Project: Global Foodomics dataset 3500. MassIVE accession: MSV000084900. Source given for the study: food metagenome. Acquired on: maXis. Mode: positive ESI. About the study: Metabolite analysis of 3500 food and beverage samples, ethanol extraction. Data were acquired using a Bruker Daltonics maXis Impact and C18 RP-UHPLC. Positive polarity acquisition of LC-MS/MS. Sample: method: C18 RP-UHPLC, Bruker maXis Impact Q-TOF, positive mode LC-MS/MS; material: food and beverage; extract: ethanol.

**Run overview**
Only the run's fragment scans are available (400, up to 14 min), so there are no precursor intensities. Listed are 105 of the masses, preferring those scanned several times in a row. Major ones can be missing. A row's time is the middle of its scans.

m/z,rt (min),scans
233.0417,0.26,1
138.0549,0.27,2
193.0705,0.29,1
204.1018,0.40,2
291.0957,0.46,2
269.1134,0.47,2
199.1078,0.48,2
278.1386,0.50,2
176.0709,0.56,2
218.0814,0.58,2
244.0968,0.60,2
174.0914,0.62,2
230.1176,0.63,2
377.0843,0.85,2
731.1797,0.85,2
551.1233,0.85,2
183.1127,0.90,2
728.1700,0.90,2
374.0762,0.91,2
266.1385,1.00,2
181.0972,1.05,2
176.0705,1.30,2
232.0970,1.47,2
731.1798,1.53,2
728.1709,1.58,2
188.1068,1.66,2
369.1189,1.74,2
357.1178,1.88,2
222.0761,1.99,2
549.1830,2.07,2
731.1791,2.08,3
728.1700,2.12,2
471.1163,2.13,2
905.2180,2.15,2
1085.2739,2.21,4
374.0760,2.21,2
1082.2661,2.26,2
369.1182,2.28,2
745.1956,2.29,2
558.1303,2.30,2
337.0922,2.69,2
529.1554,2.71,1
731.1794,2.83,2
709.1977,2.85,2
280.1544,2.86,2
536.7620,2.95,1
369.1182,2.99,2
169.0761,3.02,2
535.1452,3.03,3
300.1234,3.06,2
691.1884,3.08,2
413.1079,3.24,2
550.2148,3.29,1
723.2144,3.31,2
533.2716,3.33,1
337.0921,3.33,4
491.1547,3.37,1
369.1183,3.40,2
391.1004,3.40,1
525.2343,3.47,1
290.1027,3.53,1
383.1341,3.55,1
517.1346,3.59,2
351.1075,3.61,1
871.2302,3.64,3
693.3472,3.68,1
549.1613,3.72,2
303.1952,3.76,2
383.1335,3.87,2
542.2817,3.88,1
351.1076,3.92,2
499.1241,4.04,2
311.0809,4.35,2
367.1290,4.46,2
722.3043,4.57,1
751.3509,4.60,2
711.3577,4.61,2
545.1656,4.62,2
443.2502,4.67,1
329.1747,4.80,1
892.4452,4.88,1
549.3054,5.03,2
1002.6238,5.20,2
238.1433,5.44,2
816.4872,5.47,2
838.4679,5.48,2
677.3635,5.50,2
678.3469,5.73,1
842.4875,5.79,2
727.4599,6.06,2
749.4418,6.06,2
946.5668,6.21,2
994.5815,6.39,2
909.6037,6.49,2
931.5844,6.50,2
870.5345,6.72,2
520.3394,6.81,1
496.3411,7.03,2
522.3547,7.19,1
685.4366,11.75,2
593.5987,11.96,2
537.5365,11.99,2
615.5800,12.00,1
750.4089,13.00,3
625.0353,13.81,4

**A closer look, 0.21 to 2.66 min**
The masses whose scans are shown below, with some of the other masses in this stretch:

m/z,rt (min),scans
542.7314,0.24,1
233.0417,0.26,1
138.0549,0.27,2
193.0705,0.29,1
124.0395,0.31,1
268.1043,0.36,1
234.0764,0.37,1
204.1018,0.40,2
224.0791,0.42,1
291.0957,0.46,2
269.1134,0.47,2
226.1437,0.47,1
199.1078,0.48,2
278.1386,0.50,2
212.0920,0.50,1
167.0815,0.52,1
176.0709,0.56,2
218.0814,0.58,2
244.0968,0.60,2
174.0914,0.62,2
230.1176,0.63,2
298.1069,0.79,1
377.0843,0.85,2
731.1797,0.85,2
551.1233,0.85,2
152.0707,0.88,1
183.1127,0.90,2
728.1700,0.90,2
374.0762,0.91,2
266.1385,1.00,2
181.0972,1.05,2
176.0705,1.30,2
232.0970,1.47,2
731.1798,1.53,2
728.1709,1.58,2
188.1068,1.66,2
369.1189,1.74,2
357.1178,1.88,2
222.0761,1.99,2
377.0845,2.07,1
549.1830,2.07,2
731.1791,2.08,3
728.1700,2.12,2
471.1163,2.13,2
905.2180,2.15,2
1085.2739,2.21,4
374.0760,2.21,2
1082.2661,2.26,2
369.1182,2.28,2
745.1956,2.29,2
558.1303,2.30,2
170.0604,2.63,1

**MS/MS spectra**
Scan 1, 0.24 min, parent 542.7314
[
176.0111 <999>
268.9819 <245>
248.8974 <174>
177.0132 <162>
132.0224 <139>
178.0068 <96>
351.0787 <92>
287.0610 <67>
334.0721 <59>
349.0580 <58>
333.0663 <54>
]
Reads as inorganic or metal-containing ion. This scan alone may not settle the call. Confidence 0.78.

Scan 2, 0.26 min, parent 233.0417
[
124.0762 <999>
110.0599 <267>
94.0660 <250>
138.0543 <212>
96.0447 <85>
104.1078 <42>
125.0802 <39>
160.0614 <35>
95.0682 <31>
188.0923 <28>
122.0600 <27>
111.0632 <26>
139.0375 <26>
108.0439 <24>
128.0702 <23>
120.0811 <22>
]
Ion formula probably C10H10NaO5+. This ion alone may not settle the call. Much of the strong signal is not assigned to this ion.

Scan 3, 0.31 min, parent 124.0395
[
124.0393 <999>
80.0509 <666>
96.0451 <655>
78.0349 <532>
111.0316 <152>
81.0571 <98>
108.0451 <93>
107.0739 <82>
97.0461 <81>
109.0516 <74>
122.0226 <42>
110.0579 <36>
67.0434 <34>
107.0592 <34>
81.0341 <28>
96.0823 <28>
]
The ion is C6H6NO2+. This scan alone may not settle the call.

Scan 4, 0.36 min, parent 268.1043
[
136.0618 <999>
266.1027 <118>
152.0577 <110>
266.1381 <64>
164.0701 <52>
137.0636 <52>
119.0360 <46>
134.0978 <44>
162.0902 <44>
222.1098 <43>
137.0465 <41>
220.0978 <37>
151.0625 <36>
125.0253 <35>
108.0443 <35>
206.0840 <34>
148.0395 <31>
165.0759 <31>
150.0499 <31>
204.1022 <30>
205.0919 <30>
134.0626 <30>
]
Tentatively Adenosine, Nc1ncnc2c1ncn2C1OC(CO)C(O)C1O or a related isomer (C10H13N5O4, [M+H]+). Confidence 0.58. Likely class: Purine nucleosides.
Candidates for C10H13N5O4 [M+H]+, with the chance of each: 28% Adenosine, Nc1ncnc2c1ncn2C1OC(CO)C(O)C1O; 6% 2-(hydroxymethyl)-5-(2-imino-1H-purin-9-yl)oxolane-3,4-diol, N=c1nc2c(c[nH]1)ncn2C1OC(CO)C(O)C1O; 3% 2-(6-aminopurin-9-yl)-4-(hydroxymethyl)oxolane-3,4-diol, Nc1ncnc2c1ncn2C1OCC(O)(CO)C1O; 63% none of these
Peak formulas, by exact mass: 152.0577: C7H8N2O2+•; 137.0465: C5H5N4O+; 136.0618: C5H6N5+; 119.0360: C5H3N4+

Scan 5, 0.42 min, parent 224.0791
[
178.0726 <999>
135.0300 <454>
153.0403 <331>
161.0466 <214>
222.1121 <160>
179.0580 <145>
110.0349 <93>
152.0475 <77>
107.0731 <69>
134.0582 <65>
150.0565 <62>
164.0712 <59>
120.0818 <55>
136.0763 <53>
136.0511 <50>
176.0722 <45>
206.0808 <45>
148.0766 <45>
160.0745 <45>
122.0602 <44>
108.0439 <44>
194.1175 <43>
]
C8H10N5O3+; most likely C8H9N5O3 as [M+H]+. No structure assigned. Confidence 0.89.
Peak formulas, by exact mass: 178.0726: C7H8N5O+; 161.0466: C7H5N4O+; 153.0403: C5H5N4O2+; 136.0511: C6H6N3O+; 135.0300: C5H3N4O+; 110.0349: C4H4N3O+; 108.0439: C6H6NO+

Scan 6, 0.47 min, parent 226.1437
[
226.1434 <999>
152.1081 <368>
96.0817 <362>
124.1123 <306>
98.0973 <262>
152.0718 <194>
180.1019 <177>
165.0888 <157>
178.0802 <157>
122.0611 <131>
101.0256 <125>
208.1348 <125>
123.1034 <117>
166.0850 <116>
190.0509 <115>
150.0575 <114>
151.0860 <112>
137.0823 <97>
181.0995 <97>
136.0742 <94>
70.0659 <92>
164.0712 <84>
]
The ion is C12H20NO3+. This scan alone may not settle the call.

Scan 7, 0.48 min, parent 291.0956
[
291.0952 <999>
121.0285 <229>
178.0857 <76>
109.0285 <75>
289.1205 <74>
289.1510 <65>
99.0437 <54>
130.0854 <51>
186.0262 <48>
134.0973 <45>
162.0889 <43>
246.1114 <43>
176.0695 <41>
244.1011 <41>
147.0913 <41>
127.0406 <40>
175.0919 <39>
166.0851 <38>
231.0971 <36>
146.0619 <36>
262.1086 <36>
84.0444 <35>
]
Ion formula probably C12H16N2NaO5+. This ion alone may not settle the call. Confidence 0.84.
Peak formulas, by exact mass: 291.0952: precursor; 231.0971: C9H15N2O5+; 186.0262: C6H6N2O5+•; 178.0857: C10H12NO2+; 162.0889: C8H13NNaO+; 147.0913: C9H11N2+; 134.0973: C9H12N+; 130.0854: C6H12NO2+; 121.0285: C7H5O2+; 109.0285: C6H5O2+; 99.0437: C5H7O2+; 84.0444: C4H6NO+

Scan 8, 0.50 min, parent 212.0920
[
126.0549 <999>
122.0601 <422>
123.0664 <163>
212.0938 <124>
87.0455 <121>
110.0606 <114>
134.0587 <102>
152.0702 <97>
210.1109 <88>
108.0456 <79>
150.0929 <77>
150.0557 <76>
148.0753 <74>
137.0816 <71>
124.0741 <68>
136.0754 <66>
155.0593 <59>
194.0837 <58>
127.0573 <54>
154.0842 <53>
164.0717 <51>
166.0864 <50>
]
C10H14NO4+; most likely C10H13NO4 as [M+H]+. No structure assigned. This scan alone may not settle the call. Confidence 0.72.
Peak formulas, by exact mass: 212.0938: precursor; 166.0864: C9H12NO2+; 152.0702: C8H10NO2+; 150.0557: C8H8NO2+; 148.0753: C9H10NO+; 136.0754: C8H10NO+; 126.0549: C6H8NO2+; 122.0601: C7H8NO+; 110.0606: C6H8NO+

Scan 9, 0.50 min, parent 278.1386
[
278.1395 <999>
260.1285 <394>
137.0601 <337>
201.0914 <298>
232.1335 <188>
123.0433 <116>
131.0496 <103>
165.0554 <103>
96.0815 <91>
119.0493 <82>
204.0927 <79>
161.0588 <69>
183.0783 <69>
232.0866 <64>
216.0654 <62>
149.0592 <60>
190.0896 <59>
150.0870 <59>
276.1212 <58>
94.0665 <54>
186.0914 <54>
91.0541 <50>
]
C15H20NO4+; most likely C15H19NO4 as [M+H]+. No structure assigned. Confidence 0.76.
Peak formulas, by exact mass: 278.1395: precursor; 260.1285: C15H18NO3+; 232.1335: C14H18NO2+; 216.0654: C12H10NO3+; 201.0914: C13H13O2+; 186.0914: C12H12NO+; 165.0554: C9H9O3+; 161.0588: C10H9O2+; 149.0592: C9H9O2+; 137.0601: C8H9O2+; 131.0496: C9H7O+; 123.0433: C7H7O2+; 119.0493: C8H7O+; 96.0815: C6H10N+; 91.0541: C7H7+

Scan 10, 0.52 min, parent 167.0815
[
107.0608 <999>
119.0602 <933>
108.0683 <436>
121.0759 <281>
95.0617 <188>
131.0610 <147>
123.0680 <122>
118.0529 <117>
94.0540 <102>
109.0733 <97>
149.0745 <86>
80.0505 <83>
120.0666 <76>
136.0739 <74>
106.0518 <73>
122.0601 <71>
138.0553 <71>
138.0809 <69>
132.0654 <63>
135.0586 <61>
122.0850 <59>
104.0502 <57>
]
C8H11N2O2+; most likely C8H10N2O2 as [M+H]+. No structure assigned. Confidence 0.78.
Candidates for C8H10N2O2 [M+H]+, with the chance of each: 25% [(7S)-7,8-dihydro-5H-pyrano[3,4-b]pyrazin-7-yl]methanol, OCC1Cc2nccnc2CO1; 21% 5,7,8,9-tetrahydrooxepino[3,4-b]pyrazin-8-ol, OC1COCc2nccnc2C1; 54% none of these
Peak formulas, by exact mass: 138.0553: C7H8NO2+; 131.0610: C8H7N2+; 123.0680: C7H9NO+•; 122.0601: C7H8NO+; 121.0759: C7H9N2+; 119.0602: C7H7N2+; 118.0529: C7H6N2+•; 108.0683: C6H8N2+•; 107.0608: C6H7N2+; 104.0502: C7H6N+

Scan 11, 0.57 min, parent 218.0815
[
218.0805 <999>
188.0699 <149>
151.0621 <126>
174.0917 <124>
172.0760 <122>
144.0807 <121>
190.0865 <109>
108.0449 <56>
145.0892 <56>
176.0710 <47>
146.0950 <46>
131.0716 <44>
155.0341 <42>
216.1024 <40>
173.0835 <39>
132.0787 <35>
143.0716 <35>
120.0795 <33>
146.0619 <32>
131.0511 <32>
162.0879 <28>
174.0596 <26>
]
C12H12NO3+; most likely C12H11NO3 as [M+H]+. No structure assigned. Confidence 0.81.
Peak formulas, by exact mass: 218.0805: precursor; 190.0865: C11H12NO2+; 188.0699: C11H10NO2+; 176.0710: C10H10NO2+; 174.0917: C11H12NO+; 173.0835: C11H11NO+•; 172.0760: C11H10NO+; 151.0621: C8H9NO2+•; 145.0892: C10H11N+•; 144.0807: C10H10N+; 108.0449: C6H6NO+

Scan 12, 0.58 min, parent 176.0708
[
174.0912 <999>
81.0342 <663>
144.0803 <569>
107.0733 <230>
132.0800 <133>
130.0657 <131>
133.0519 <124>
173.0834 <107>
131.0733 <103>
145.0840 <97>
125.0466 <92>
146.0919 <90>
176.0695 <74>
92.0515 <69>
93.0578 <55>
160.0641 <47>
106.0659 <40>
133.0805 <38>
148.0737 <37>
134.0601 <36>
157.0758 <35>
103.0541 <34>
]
Ion formula probably C10H10NO2+.

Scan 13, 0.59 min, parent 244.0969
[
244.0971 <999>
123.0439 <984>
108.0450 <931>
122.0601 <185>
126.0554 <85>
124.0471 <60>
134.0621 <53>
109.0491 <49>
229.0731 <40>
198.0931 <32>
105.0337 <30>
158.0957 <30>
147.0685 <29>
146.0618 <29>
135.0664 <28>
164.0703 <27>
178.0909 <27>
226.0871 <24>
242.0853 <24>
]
C14H14NO3+; most likely C14H13NO3 as [M+H]+. No structure assigned. Confidence 0.82.
Peak formulas, by exact mass: 244.0971: precursor; 126.0554: C6H8NO2+; 123.0439: C7H7O2+; 122.0601: C7H8NO+; 108.0450: C6H6NO+

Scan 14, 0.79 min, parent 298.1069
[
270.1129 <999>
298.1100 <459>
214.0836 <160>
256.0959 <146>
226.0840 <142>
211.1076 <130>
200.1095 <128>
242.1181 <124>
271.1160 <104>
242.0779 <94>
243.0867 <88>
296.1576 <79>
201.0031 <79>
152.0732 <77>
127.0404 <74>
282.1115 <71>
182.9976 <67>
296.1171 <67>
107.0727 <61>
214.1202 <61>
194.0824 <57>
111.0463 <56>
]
Reads as metal adduct ion. Confidence 0.55.

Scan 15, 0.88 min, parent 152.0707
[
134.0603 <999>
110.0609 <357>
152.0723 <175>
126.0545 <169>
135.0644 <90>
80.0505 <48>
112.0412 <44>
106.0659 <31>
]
Ion formula probably C8H10NO2+. This spectrum alone may not be enough to confirm it. Confidence 0.78.
Peak formulas, by exact mass: 152.0723: precursor; 134.0603: C8H8NO+; 126.0545: C6H8NO2+; 110.0609: C6H8NO+

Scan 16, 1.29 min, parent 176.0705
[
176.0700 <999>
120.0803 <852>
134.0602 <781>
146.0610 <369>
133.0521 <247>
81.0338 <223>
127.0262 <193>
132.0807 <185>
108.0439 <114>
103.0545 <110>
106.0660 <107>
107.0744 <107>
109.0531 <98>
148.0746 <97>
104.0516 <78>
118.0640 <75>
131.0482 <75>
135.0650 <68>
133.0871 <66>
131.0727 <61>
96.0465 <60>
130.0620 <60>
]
C10H10NO2+; most likely C10H9NO2 as [M+H]+. No structure assigned. Confidence 0.85.
Peak formulas, by exact mass: 176.0700: precursor; 146.0610: C9H8NO+; 134.0602: C8H8NO+; 133.0521: C8H7NO+•; 132.0807: C9H10N+; 131.0482: C9H7O+; 120.0803: C8H10N+; 109.0531: C6H7NO+•; 108.0439: C6H6NO+; 106.0660: C7H8N+; 103.0545: C8H7+; 81.0338: C5H5O+

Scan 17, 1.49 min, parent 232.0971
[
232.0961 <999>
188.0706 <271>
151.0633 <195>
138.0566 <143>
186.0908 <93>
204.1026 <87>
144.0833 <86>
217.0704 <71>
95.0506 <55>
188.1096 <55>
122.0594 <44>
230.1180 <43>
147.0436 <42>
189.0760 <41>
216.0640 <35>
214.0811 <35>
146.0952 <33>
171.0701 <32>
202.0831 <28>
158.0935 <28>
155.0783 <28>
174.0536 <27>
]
The ion is C13H14NO3+. This scan alone may not settle the call.

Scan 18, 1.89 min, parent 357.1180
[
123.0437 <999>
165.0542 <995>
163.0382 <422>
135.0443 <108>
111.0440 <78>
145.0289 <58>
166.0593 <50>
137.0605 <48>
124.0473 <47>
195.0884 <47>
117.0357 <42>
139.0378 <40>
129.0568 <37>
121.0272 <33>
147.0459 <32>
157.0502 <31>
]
Tentatively O=C(CCc1ccc(O)c(O)c1)OC1CC(O)(C(=O)O)CC(O)C1O or a related isomer (C16H20O9, [M+H]+). Confidence 0.51. Likely class: Organooxygen compounds.
Candidates for C16H20O9 [M+H]+, with the chance of each: 36% O=C(CCc1ccc(O)c(O)c1)OC1CC(O)(C(=O)O)CC(O)C1O; 3% O=C(CCc1ccc(O)c(O)c1)OC1C(O)CC(O)(C(=O)O)CC1O (in silico); 61% none of these
Peak formulas, by exact mass: 165.0542: C9H9O3+; 145.0289: C9H5O2+; 137.0605: C8H9O2+; 135.0443: C8H7O2+; 123.0437: C7H7O2+; 111.0440: C6H7O2+

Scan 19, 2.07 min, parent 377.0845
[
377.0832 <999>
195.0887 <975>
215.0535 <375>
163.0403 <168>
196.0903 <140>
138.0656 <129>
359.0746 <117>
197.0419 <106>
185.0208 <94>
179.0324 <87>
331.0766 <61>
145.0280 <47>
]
The ion is C16H18NaO9+.

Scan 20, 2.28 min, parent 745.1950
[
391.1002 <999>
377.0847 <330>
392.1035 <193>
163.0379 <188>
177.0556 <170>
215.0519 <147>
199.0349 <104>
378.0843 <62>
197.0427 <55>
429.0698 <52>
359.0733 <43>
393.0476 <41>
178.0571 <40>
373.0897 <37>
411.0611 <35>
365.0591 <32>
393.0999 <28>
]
C33H38NaO18+; most likely C33H38O18 as [M+Na]+. No structure assigned. Confidence 0.90. Likely class: Organooxygen compounds.
Peak formulas, by exact mass: 391.1002: C17H20NaO9+; 377.0847: C16H18NaO9+; 359.0733: C16H16NaO8+; 215.0519: C7H12NaO6+; 197.0427: C7H10NaO5+

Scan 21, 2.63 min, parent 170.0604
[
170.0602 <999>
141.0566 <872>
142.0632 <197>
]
Ion formula probably C11H8NO+. Confidence 0.76.
Peak formulas, by exact mass: 170.0602: precursor; 141.0566: C10H7N+•

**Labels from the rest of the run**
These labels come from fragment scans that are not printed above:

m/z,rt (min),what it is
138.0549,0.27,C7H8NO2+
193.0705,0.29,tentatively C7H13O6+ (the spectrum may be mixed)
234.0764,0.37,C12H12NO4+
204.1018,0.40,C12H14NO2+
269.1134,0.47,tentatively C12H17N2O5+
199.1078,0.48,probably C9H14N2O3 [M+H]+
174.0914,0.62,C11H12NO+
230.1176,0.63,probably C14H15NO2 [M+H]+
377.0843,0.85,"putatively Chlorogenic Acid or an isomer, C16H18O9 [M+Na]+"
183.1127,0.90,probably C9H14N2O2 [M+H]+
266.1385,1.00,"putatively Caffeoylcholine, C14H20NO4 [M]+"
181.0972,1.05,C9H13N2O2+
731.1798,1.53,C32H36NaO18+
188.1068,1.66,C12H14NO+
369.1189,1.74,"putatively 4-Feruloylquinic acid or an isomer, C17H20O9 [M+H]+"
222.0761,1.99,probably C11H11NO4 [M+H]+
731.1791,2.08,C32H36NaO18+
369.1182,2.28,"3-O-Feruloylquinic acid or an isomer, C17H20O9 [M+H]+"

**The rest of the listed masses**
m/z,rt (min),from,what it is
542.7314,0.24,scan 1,probably an inorganic or metal-containing ion
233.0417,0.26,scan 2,tentatively C10H10NaO5+ (the spectrum may be mixed)
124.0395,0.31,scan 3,probably C6H6NO2+
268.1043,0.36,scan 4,"tentatively Adenosine or an isomer, C10H13N5O4 [M+H]+"
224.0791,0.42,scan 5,probably C8H9N5O3 [M+H]+
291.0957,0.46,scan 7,tentatively C12H16N2NaO5+
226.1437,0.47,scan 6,probably C12H20NO3+
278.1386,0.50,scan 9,probably C15H19NO4 [M+H]+
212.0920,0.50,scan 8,probably C10H13NO4 [M+H]+
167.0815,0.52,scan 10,probably C8H10N2O2 [M+H]+
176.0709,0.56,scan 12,tentatively C10H10NO2+
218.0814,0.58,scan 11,probably C12H11NO3 [M+H]+
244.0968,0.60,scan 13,probably C14H13NO3 [M+H]+
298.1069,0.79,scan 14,probably a metal adduct ion
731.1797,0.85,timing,probably [2M+Na]+ of the molecule that gives 377.0843 (putatively Chlorogenic Acid or an isomer)
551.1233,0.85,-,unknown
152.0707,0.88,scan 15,tentatively C8H10NO2+
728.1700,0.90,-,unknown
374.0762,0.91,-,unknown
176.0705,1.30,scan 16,probably C10H9NO2 [M+H]+
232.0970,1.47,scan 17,probably C13H14NO3+
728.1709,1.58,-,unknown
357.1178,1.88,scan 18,"tentatively O=C(CCc1ccc(O)c(O)c1)OC1CC(O)(C(=O)O)CC(O)C1O or an isomer, C16H20O9 [M+H]+"
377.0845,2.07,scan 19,probably C16H18NaO9+
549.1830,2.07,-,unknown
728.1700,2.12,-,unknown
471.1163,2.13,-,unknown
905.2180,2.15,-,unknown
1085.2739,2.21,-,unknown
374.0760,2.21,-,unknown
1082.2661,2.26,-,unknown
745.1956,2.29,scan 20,probably C33H38O18 [M+Na]+
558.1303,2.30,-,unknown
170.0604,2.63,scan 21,tentatively C11H8NO+

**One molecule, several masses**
- At 0.85 min, 2 masses probably come from one molecule, putatively Chlorogenic Acid or an isomer (C16H18O9): 377.0843 [M+Na]+ and 731.1797 [2M+Na]+.